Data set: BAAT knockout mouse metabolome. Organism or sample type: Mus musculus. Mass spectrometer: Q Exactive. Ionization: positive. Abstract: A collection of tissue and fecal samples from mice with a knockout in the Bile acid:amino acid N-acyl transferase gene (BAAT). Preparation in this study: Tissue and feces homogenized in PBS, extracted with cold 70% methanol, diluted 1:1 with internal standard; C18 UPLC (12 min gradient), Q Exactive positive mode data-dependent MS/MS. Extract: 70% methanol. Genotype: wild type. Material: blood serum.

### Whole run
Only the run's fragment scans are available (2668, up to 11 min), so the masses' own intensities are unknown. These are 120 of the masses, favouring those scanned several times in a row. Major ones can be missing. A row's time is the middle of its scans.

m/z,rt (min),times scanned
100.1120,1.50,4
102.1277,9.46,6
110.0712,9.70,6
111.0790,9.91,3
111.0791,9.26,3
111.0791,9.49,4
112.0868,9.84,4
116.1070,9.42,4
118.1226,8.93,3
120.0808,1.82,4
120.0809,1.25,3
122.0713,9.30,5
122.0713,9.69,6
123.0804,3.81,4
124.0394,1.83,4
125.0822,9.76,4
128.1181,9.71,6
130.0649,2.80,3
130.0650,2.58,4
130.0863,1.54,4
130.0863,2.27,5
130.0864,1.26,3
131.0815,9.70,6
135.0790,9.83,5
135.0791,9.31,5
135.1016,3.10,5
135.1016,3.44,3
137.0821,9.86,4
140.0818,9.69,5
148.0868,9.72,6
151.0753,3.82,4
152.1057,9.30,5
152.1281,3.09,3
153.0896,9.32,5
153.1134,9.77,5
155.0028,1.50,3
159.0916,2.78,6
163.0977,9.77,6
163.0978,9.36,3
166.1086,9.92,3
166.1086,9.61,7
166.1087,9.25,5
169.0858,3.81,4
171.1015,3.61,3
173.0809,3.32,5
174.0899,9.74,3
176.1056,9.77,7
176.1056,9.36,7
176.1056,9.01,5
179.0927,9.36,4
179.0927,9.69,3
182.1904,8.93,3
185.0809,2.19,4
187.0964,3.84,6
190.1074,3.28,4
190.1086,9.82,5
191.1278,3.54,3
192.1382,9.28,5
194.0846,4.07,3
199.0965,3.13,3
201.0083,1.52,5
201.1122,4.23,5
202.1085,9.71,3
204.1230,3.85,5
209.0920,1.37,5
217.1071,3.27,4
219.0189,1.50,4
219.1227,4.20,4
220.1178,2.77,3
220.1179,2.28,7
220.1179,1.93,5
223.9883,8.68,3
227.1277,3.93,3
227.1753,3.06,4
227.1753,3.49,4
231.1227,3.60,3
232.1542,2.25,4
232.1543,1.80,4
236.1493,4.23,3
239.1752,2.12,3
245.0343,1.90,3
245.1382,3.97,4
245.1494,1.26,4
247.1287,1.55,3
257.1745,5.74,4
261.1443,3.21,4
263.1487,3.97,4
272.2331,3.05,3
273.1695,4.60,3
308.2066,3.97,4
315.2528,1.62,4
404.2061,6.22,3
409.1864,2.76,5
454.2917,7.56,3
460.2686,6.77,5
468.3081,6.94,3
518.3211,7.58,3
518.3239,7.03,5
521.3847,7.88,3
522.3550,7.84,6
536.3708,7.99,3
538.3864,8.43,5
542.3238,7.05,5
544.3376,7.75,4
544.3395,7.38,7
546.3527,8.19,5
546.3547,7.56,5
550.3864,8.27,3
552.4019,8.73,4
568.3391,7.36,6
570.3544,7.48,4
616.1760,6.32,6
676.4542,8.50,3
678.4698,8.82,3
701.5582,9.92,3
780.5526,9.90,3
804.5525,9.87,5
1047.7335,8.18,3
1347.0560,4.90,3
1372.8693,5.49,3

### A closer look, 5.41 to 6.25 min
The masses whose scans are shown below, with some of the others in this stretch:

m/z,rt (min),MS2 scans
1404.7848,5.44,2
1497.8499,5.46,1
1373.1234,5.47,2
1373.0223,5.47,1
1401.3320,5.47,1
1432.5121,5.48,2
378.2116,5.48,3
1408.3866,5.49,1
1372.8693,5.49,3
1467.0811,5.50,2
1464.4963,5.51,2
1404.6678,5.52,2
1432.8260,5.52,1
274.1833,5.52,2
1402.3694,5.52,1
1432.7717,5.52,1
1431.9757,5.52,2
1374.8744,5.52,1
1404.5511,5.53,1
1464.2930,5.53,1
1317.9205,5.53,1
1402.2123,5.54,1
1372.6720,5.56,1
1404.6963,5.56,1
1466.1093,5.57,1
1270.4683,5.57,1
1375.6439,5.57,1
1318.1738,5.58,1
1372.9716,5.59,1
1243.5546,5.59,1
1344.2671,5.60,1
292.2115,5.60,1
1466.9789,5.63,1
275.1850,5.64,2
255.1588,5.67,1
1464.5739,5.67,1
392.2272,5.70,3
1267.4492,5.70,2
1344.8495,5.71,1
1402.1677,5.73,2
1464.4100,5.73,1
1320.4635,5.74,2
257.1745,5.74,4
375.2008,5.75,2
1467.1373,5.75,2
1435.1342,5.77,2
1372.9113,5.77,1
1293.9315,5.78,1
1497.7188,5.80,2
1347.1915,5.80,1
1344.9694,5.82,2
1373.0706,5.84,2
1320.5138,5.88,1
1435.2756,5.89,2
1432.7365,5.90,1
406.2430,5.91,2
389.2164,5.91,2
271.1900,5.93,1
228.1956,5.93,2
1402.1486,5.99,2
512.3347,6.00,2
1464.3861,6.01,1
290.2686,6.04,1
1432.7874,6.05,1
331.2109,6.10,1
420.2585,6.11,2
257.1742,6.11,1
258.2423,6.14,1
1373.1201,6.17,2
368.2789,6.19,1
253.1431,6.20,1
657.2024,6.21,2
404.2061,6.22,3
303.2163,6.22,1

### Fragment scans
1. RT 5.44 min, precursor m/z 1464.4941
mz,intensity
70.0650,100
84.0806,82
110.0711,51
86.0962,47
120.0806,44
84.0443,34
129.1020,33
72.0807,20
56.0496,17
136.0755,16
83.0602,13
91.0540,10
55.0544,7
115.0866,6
Small ions: 136.0755 C8H10NO+, 129.1020 C6H13N2O+, 115.0866 C5H11N2O+, 110.0711 C5H8N3+, 91.0540 C7H7+, 86.0962 C5H12N+, 84.0806 C5H10N+, 84.0443 C4H6NO+, 83.0602 C4H7N2+, 72.0807 C4H10N+, 70.0650 C4H8N+, 56.0496 C3H6N+, 55.0544 C4H7+. Often a marker: 136.0755 (tyrosine immonium), 110.0711 (histidine immonium), 86.0962 (leucine or isoleucine immonium); isomers are possible.

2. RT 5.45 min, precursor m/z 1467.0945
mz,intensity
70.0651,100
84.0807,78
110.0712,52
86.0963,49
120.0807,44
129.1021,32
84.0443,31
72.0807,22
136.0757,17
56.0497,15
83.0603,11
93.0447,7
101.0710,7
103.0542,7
Small ions: 136.0757 C8H10NO+, 129.1021 C6H13N2O+, 110.0712 C5H8N3+, 103.0542 C8H7+, 101.0710 C4H9N2O+, 93.0447 C5H5N2+, 86.0963 C5H12N+, 84.0807 C5H10N+, 84.0443 C4H6NO+, 83.0603 C4H7N2+, 72.0807 C4H10N+, 70.0651 C4H8N+, 56.0497 C3H6N+. Often a marker: 136.0757 (tyrosine immonium), 110.0712 (histidine immonium), 86.0963 (leucine or isoleucine immonium); isomers are possible.

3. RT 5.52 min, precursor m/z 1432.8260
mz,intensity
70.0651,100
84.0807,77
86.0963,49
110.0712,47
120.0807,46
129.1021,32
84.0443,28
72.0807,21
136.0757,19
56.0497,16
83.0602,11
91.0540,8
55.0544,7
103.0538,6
Small ions: 136.0757 C8H10NO+, 129.1021 C6H13N2O+, 110.0712 C5H8N3+, 103.0538 C8H7+, 91.0540 C7H7+, 86.0963 C5H12N+, 84.0807 C5H10N+, 84.0443 C4H6NO+, 83.0602 C4H7N2+, 72.0807 C4H10N+, 70.0651 C4H8N+, 56.0497 C3H6N+, 55.0544 C4H7+. Often a marker: 136.0757 (tyrosine immonium), 110.0712 (histidine immonium), 86.0963 (leucine or isoleucine immonium); isomers are possible.

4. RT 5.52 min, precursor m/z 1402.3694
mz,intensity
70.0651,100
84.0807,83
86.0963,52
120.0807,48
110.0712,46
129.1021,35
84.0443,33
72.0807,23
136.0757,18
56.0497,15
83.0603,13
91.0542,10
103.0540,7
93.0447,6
Small ions: 136.0757 C8H10NO+, 129.1021 C6H13N2O+, 110.0712 C5H8N3+, 103.0540 C8H7+, 93.0447 C5H5N2+, 91.0542 C7H7+, 86.0963 C5H12N+, 84.0807 C5H10N+, 84.0443 C4H6NO+, 83.0603 C4H7N2+, 72.0807 C4H10N+, 70.0651 C4H8N+, 56.0497 C3H6N+. Often a marker: 136.0757 (tyrosine immonium), 110.0712 (histidine immonium), 86.0963 (leucine or isoleucine immonium); isomers are possible.

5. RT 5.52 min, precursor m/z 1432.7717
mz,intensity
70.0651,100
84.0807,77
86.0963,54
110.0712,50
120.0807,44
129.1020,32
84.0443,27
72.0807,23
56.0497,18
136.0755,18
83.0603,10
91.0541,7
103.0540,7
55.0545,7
Small ions: 136.0755 C8H10NO+, 129.1020 C6H13N2O+, 110.0712 C5H8N3+, 103.0540 C8H7+, 91.0541 C7H7+, 86.0963 C5H12N+, 84.0807 C5H10N+, 84.0443 C4H6NO+, 83.0603 C4H7N2+, 72.0807 C4H10N+, 70.0651 C4H8N+, 56.0497 C3H6N+, 55.0545 C4H7+. Often a marker: 136.0755 (tyrosine immonium), 110.0712 (histidine immonium), 86.0963 (leucine or isoleucine immonium); isomers are possible.

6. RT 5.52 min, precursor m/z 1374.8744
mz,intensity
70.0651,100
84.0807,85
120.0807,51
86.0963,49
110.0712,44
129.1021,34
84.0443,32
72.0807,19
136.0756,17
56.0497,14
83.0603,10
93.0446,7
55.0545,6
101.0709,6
Small ions: 136.0756 C8H10NO+, 129.1021 C6H13N2O+, 110.0712 C5H8N3+, 101.0709 C4H9N2O+, 93.0446 C5H5N2+, 86.0963 C5H12N+, 84.0807 C5H10N+, 84.0443 C4H6NO+, 83.0603 C4H7N2+, 72.0807 C4H10N+, 70.0651 C4H8N+, 56.0497 C3H6N+, 55.0545 C4H7+. Often a marker: 136.0756 (tyrosine immonium), 110.0712 (histidine immonium), 86.0963 (leucine or isoleucine immonium); isomers are possible.

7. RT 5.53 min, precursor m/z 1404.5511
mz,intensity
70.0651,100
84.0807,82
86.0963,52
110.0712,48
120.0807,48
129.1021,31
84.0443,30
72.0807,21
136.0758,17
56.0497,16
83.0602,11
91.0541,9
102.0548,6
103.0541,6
Small ions: 136.0758 C8H10NO+, 129.1021 C6H13N2O+, 110.0712 C5H8N3+, 103.0541 C8H7+, 102.0548 C4H8NO2+, 91.0541 C7H7+, 86.0963 C5H12N+, 84.0807 C5H10N+, 84.0443 C4H6NO+, 83.0602 C4H7N2+, 72.0807 C4H10N+, 70.0651 C4H8N+, 56.0497 C3H6N+. Often a marker: 136.0758 (tyrosine immonium), 110.0712 (histidine immonium), 86.0963 (leucine or isoleucine immonium); isomers are possible.

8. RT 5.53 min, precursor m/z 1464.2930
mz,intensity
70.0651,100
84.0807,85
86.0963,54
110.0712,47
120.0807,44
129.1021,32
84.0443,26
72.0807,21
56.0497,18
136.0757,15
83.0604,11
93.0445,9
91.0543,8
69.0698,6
Small ions: 136.0757 C8H10NO+, 129.1021 C6H13N2O+, 110.0712 C5H8N3+, 93.0445 C5H5N2+, 91.0543 C7H7+, 86.0963 C5H12N+, 84.0807 C5H10N+, 84.0443 C4H6NO+, 83.0604 C4H7N2+, 72.0807 C4H10N+, 70.0651 C4H8N+, 69.0698 C5H9+, 56.0497 C3H6N+. Often a marker: 136.0757 (tyrosine immonium), 110.0712 (histidine immonium), 86.0963 (leucine or isoleucine immonium); isomers are possible.

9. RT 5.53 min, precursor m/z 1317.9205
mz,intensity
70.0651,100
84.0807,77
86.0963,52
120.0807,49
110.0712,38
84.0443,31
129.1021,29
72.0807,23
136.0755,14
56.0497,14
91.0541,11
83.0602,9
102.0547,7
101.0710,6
Small ions: 136.0755 C8H10NO+, 129.1021 C6H13N2O+, 110.0712 C5H8N3+, 102.0547 C4H8NO2+, 101.0710 C4H9N2O+, 91.0541 C7H7+, 86.0963 C5H12N+, 84.0807 C5H10N+, 84.0443 C4H6NO+, 83.0602 C4H7N2+, 72.0807 C4H10N+, 70.0651 C4H8N+, 56.0497 C3H6N+. Often a marker: 110.0712 (histidine immonium), 86.0963 (leucine or isoleucine immonium), 84.0807 (lysine or pipecolate immonium); isomers are possible.

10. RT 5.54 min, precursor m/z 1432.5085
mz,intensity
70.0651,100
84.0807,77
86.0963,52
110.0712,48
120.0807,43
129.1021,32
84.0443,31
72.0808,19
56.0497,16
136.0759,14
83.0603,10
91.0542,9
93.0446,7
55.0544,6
Small ions: 136.0759 C8H10NO+, 129.1021 C6H13N2O+, 110.0712 C5H8N3+, 93.0446 C5H5N2+, 91.0542 C7H7+, 86.0963 C5H12N+, 84.0807 C5H10N+, 84.0443 C4H6NO+, 83.0603 C4H7N2+, 72.0808 C4H10N+, 70.0651 C4H8N+, 56.0497 C3H6N+, 55.0544 C4H7+. Often a marker: 110.0712 (histidine immonium), 86.0963 (leucine or isoleucine immonium), 84.0807 (lysine or pipecolate immonium); isomers are possible.

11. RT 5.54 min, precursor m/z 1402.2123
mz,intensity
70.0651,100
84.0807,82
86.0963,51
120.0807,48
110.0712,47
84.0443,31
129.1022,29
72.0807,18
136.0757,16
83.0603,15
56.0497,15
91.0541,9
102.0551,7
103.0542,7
Small ions: 136.0757 C8H10NO+, 129.1022 C6H13N2O+, 110.0712 C5H8N3+, 103.0542 C8H7+, 102.0551 C4H8NO2+, 91.0541 C7H7+, 86.0963 C5H12N+, 84.0807 C5H10N+, 84.0443 C4H6NO+, 83.0603 C4H7N2+, 72.0807 C4H10N+, 70.0651 C4H8N+, 56.0497 C3H6N+. Often a marker: 136.0757 (tyrosine immonium), 110.0712 (histidine immonium), 86.0963 (leucine or isoleucine immonium); isomers are possible.

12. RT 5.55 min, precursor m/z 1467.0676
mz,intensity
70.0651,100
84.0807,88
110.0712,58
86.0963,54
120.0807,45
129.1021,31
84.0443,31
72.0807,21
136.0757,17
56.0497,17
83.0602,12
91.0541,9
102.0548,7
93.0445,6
Small ions: 136.0757 C8H10NO+, 129.1021 C6H13N2O+, 110.0712 C5H8N3+, 102.0548 C4H8NO2+, 93.0445 C5H5N2+, 91.0541 C7H7+, 86.0963 C5H12N+, 84.0807 C5H10N+, 84.0443 C4H6NO+, 83.0602 C4H7N2+, 72.0807 C4H10N+, 70.0651 C4H8N+, 56.0497 C3H6N+. Often a marker: 136.0757 (tyrosine immonium), 110.0712 (histidine immonium), 86.0963 (leucine or isoleucine immonium); isomers are possible.

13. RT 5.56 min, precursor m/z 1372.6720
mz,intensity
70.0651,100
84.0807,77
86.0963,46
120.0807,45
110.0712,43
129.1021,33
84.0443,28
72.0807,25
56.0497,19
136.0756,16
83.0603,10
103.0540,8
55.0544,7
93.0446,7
Small ions: 136.0756 C8H10NO+, 129.1021 C6H13N2O+, 110.0712 C5H8N3+, 103.0540 C8H7+, 93.0446 C5H5N2+, 86.0963 C5H12N+, 84.0807 C5H10N+, 84.0443 C4H6NO+, 83.0603 C4H7N2+, 72.0807 C4H10N+, 70.0651 C4H8N+, 56.0497 C3H6N+, 55.0544 C4H7+. Often a marker: 136.0756 (tyrosine immonium), 110.0712 (histidine immonium), 86.0963 (leucine or isoleucine immonium); isomers are possible.

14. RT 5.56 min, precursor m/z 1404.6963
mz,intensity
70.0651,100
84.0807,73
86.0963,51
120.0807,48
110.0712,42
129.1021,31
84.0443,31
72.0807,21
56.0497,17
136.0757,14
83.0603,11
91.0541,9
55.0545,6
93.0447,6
Small ions: 136.0757 C8H10NO+, 129.1021 C6H13N2O+, 110.0712 C5H8N3+, 93.0447 C5H5N2+, 91.0541 C7H7+, 86.0963 C5H12N+, 84.0807 C5H10N+, 84.0443 C4H6NO+, 83.0603 C4H7N2+, 72.0807 C4H10N+, 70.0651 C4H8N+, 56.0497 C3H6N+, 55.0545 C4H7+. Often a marker: 110.0712 (histidine immonium), 86.0963 (leucine or isoleucine immonium), 84.0807 (lysine or pipecolate immonium); isomers are possible.

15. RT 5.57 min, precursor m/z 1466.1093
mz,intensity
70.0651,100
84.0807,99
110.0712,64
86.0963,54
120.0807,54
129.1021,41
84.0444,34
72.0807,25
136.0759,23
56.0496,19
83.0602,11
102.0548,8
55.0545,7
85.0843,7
Small ions: 136.0759 C8H10NO+, 129.1021 C6H13N2O+, 110.0712 C5H8N3+, 102.0548 C4H8NO2+, 86.0963 C5H12N+, 84.0807 C5H10N+, 84.0444 C4H6NO+, 83.0602 C4H7N2+, 72.0807 C4H10N+, 70.0651 C4H8N+, 56.0496 C3H6N+, 55.0545 C4H7+. Often a marker: 136.0759 (tyrosine immonium), 110.0712 (histidine immonium), 86.0963 (leucine or isoleucine immonium); isomers are possible.

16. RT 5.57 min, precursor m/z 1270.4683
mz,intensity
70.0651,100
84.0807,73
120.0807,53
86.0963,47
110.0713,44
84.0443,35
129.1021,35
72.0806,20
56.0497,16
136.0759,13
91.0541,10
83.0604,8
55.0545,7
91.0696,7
Small ions: 136.0759 C8H10NO+, 129.1021 C6H13N2O+, 110.0713 C5H8N3+, 91.0541 C7H7+, 86.0963 C5H12N+, 84.0807 C5H10N+, 84.0443 C4H6NO+, 83.0604 C4H7N2+, 72.0806 C4H10N+, 70.0651 C4H8N+, 56.0497 C3H6N+, 55.0545 C4H7+. Often a marker: 110.0713 (histidine immonium), 86.0963 (leucine or isoleucine immonium), 84.0807 (lysine or pipecolate immonium); isomers are possible.

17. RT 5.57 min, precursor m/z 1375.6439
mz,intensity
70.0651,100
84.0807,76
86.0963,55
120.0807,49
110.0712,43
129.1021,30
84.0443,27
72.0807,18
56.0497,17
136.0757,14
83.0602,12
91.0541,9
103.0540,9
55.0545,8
Small ions: 136.0757 C8H10NO+, 129.1021 C6H13N2O+, 110.0712 C5H8N3+, 103.0540 C8H7+, 91.0541 C7H7+, 86.0963 C5H12N+, 84.0807 C5H10N+, 84.0443 C4H6NO+, 83.0602 C4H7N2+, 72.0807 C4H10N+, 70.0651 C4H8N+, 56.0497 C3H6N+, 55.0545 C4H7+. Often a marker: 110.0712 (histidine immonium), 86.0963 (leucine or isoleucine immonium), 84.0807 (lysine or pipecolate immonium); isomers are possible.

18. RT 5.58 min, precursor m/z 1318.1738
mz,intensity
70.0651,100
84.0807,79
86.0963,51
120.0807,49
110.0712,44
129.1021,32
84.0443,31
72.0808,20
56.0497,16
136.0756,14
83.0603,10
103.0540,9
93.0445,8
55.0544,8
Small ions: 136.0756 C8H10NO+, 129.1021 C6H13N2O+, 110.0712 C5H8N3+, 103.0540 C8H7+, 93.0445 C5H5N2+, 86.0963 C5H12N+, 84.0807 C5H10N+, 84.0443 C4H6NO+, 83.0603 C4H7N2+, 72.0808 C4H10N+, 70.0651 C4H8N+, 56.0497 C3H6N+, 55.0544 C4H7+. Often a marker: 110.0712 (histidine immonium), 86.0963 (leucine or isoleucine immonium), 84.0807 (lysine or pipecolate immonium); isomers are possible.

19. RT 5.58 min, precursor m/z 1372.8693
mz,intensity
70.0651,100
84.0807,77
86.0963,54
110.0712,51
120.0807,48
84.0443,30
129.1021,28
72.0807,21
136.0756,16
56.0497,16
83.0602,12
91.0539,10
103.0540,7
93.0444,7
Small ions: 136.0756 C8H10NO+, 129.1021 C6H13N2O+, 110.0712 C5H8N3+, 103.0540 C8H7+, 93.0444 C5H5N2+, 91.0539 C7H7+, 86.0963 C5H12N+, 84.0807 C5H10N+, 84.0443 C4H6NO+, 83.0602 C4H7N2+, 72.0807 C4H10N+, 70.0651 C4H8N+, 56.0497 C3H6N+. Often a marker: 136.0756 (tyrosine immonium), 110.0712 (histidine immonium), 86.0963 (leucine or isoleucine immonium); isomers are possible.

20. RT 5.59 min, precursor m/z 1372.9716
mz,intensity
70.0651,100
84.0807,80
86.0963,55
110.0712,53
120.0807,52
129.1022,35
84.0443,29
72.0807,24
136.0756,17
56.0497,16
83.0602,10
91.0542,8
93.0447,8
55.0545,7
Small ions: 136.0756 C8H10NO+, 129.1022 C6H13N2O+, 110.0712 C5H8N3+, 93.0447 C5H5N2+, 91.0542 C7H7+, 86.0963 C5H12N+, 84.0807 C5H10N+, 84.0443 C4H6NO+, 83.0602 C4H7N2+, 72.0807 C4H10N+, 70.0651 C4H8N+, 56.0497 C3H6N+, 55.0545 C4H7+. Often a marker: 136.0756 (tyrosine immonium), 110.0712 (histidine immonium), 86.0963 (leucine or isoleucine immonium); isomers are possible.

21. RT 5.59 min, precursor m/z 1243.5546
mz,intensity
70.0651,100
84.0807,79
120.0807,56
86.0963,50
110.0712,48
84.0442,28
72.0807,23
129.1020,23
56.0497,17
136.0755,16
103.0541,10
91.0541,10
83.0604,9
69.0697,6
Small ions: 136.0755 C8H10NO+, 129.1020 C6H13N2O+, 110.0712 C5H8N3+, 103.0541 C8H7+, 91.0541 C7H7+, 86.0963 C5H12N+, 84.0807 C5H10N+, 84.0442 C4H6NO+, 83.0604 C4H7N2+, 72.0807 C4H10N+, 70.0651 C4H8N+, 69.0697 C5H9+, 56.0497 C3H6N+. Often a marker: 136.0755 (tyrosine immonium), 110.0712 (histidine immonium), 86.0963 (leucine or isoleucine immonium); isomers are possible.

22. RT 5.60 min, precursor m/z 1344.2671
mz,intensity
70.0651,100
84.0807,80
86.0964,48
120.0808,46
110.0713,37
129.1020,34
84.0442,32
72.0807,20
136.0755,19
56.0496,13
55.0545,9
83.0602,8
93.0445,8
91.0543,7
Small ions: 136.0755 C8H10NO+, 129.1020 C6H13N2O+, 110.0713 C5H8N3+, 93.0445 C5H5N2+, 91.0543 C7H7+, 86.0964 C5H12N+, 84.0807 C5H10N+, 84.0442 C4H6NO+, 83.0602 C4H7N2+, 72.0807 C4H10N+, 70.0651 C4H8N+, 56.0496 C3H6N+, 55.0545 C4H7+. Often a marker: 136.0755 (tyrosine immonium), 110.0713 (histidine immonium), 86.0964 (leucine or isoleucine immonium); isomers are possible.

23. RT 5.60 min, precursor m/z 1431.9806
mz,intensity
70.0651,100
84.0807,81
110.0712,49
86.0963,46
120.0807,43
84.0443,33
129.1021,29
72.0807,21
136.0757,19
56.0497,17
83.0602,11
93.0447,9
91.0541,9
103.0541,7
Small ions: 136.0757 C8H10NO+, 129.1021 C6H13N2O+, 110.0712 C5H8N3+, 103.0541 C8H7+, 93.0447 C5H5N2+, 91.0541 C7H7+, 86.0963 C5H12N+, 84.0807 C5H10N+, 84.0443 C4H6NO+, 83.0602 C4H7N2+, 72.0807 C4H10N+, 70.0651 C4H8N+, 56.0497 C3H6N+. Often a marker: 136.0757 (tyrosine immonium), 110.0712 (histidine immonium), 86.0963 (leucine or isoleucine immonium); isomers are possible.

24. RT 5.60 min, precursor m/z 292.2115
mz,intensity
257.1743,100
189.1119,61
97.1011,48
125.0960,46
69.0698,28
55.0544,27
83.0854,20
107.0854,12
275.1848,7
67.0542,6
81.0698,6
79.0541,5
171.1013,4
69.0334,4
Tentatively neopentyl glycol azelate, CC(C)(CO)COC(=O)CCCCCCCC(=O)O (C14H26O5, [M+NH4]+). (p = 0.53). Class: Hydroxy acids and derivatives.
Possible structures for C14H26O5 [M+NH4]+ (probability):
  neopentyl glycol azelate, CC(C)(CO)COC(=O)CCCCCCCC(=O)O: 53%
  9-(5-hydroxypentoxy)-9-oxononanoic acid, O=C(O)CCCCCCCC(=O)OCCCCCO: 4%
  not listed: 43%
Peak assignments:
  275.1848: C14H27O5+ loss of NH3
  257.1743: C14H25O4+ loss of H2O + NH3
  189.1119: C9H17O4+
  125.0960: C8H13O+
  107.0854: C8H11+
  97.1011: C7H13+
  83.0854: C6H11+
  81.0698: C6H9+
  79.0541: C6H7+
  69.0698: C5H9+
  69.0334: C4H5O+
  67.0542: C5H7+
  55.0544: C4H7+

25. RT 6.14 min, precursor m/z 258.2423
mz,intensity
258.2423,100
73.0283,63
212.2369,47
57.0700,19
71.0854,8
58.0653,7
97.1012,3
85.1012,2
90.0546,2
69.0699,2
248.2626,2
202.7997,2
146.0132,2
Likely formula C15H31NO2 ([M+H]+, ion C15H32NO2+). (p = 0.85). Class: Carboxylic acids and derivatives.
Peak assignments:
  258.2423: C15H32NO2+ precursor
  212.2369: C14H30N+ loss of CH2O2
  73.0283: C3H5O2+
  71.0854: C5H11+
  58.0653: C3H8N+
  57.0700: C4H9+

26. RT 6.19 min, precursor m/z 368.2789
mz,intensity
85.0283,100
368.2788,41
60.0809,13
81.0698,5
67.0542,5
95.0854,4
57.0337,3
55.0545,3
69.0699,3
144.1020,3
Lipid: CAR 14:2 (C21H37NO4, [M+H]+).
Peak assignments:
  368.2788: C21H38NO4+ precursor
  85.0283: C4H5O2+
  81.0698: C6H9+
  67.0542: C5H7+
  60.0809: C3H10N+

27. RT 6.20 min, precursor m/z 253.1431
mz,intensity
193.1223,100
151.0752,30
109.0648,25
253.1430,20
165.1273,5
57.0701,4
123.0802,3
Likely formula C14H20O4 ([M+H]+, ion C14H21O4+). (p = 0.97).
Peak assignments:
  253.1430: C14H21O4+ precursor
  193.1223: C12H17O2+ loss of C2H4O2
  165.1273: C11H17O+ loss of C3H4O3
  151.0752: C9H11O2+
  109.0648: C7H9O+

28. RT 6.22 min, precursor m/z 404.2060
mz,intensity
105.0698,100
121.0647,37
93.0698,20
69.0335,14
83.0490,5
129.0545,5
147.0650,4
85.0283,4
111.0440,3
Likely formula C22H26O6 ([M+NH4]+, ion C22H30NO6+). (p = 0.97).
Possible structures for C22H26O6 [M+NH4]+ (probability):
  Cc1ccc(C2OC3COC(c4ccc(C)cc4)OC3C(C(O)CO)O2)cc1: 47%
  Cc1ccc(C2OCC(C(O)C(O)C3COC(c4ccc(C)cc4)O3)O2)cc1: 9%
  Cc1ccccc1C1OC2COC(c3ccccc3C)OC2C(C(O)CO)O1: 4%
  Cc1ccc(C2OCC(C3OC(c4ccc(C)cc4)OC3C(O)CO)O2)cc1: 3%
  not listed: 37%
Peak assignments:
  147.0650: C6H11O4+
  129.0545: C6H9O3+
  121.0647: C8H9O+
  105.0698: C8H9+
  93.0698: C7H9+
  85.0283: C4H5O2+
  83.0490: C5H7O+
  69.0335: C4H5O+

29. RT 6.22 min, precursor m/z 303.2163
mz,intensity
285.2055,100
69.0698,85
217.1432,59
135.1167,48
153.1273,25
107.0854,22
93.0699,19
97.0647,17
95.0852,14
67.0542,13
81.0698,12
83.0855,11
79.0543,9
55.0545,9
Likely formula C16H30O5 ([M+H]+, ion C16H31O5+). (p = 0.98).
Possible structures for C16H30O5 [M+H]+ (probability):
  CC(C)(CO)COC(=O)CCCCCCCCCC(=O)O (in silico): 18%
  not listed: 82%
Peak assignments:
  285.2055: C16H29O4+ loss of H2O
  217.1432: C11H21O4+ loss of C5H10O
  153.1273: C10H17O+
  135.1167: C10H15+
  107.0854: C8H11+
  97.0647: C6H9O+
  95.0852: C7H11+
  93.0699: C7H9+
  83.0855: C6H11+
  81.0698: C6H9+
  79.0543: C6H7+
  69.0698: C5H9+
  67.0542: C5H7+
  55.0545: C4H7+

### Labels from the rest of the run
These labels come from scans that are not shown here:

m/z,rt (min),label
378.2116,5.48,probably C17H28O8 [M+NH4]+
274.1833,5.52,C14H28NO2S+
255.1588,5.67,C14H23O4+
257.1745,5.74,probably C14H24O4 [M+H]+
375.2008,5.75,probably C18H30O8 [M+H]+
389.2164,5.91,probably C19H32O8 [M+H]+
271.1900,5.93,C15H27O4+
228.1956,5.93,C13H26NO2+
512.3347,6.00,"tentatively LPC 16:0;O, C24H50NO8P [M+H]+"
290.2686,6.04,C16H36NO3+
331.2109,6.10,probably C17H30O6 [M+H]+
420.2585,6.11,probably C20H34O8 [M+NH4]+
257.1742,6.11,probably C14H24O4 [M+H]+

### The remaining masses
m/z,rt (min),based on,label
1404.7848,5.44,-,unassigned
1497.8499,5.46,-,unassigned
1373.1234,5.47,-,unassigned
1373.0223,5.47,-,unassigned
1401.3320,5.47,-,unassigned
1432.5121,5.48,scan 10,unassigned
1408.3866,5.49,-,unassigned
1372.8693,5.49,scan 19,unassigned
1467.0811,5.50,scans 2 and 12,unassigned
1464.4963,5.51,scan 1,unassigned
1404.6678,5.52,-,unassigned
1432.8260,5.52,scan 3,unassigned
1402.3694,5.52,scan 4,unassigned
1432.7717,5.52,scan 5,unassigned
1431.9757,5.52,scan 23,unassigned
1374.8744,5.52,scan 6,unassigned
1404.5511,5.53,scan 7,unassigned
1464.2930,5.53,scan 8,unassigned
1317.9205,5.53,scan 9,unassigned
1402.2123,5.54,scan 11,unassigned
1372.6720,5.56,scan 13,unassigned
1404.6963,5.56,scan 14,unassigned
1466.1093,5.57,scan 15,unassigned
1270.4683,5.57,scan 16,unassigned
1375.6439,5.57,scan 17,unassigned
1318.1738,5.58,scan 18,unassigned
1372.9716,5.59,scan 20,unassigned
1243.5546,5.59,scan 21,unassigned
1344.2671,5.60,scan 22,unassigned
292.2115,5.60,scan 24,"tentatively neopentyl glycol azelate, C14H26O5 [M+NH4]+, usually a lab contaminant"
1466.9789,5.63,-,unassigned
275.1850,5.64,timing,"probably [M+H]+ of the molecule that gives 292.2115 (tentatively neopentyl glycol azelate), usually a lab contaminant"
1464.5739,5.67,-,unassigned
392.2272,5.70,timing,probably [M+NH4]+ of the molecule that gives 375.2008 (C18H30O8)
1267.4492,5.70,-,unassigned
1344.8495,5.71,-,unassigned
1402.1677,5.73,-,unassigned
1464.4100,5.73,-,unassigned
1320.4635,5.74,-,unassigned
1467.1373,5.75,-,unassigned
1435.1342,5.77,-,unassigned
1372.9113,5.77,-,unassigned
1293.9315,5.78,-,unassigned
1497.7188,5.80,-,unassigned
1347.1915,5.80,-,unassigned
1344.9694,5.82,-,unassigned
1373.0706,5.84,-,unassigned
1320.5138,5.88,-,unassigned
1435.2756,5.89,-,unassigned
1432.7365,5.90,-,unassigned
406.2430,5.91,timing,probably [M+NH4]+ of the molecule that gives 389.2164 (C19H32O8)
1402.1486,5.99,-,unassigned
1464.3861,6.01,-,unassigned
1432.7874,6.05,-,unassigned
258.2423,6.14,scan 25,probably C15H31NO2 [M+H]+
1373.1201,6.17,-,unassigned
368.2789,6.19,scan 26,"CAR 14:2, C21H37NO4 [M+H]+"
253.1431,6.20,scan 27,probably C14H20O4 [M+H]+
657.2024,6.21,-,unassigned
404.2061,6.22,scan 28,probably C22H26O6 [M+NH4]+
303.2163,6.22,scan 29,probably C16H30O5 [M+H]+

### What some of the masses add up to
- At 5.60 min, 2 masses probably come from one molecule, tentatively neopentyl glycol azelate (C14H26O5), usually a lab contaminant: 292.2115 [M+NH4]+ and 275.1850 [M+H]+.
- At 5.75 min, 2 masses probably come from one molecule, C18H30O8: 375.2008 [M+H]+ and 392.2272 [M+NH4]+.
- At 5.91 min, 2 masses probably come from one molecule, C19H32O8: 389.2164 [M+H]+ and 406.2430 [M+NH4]+.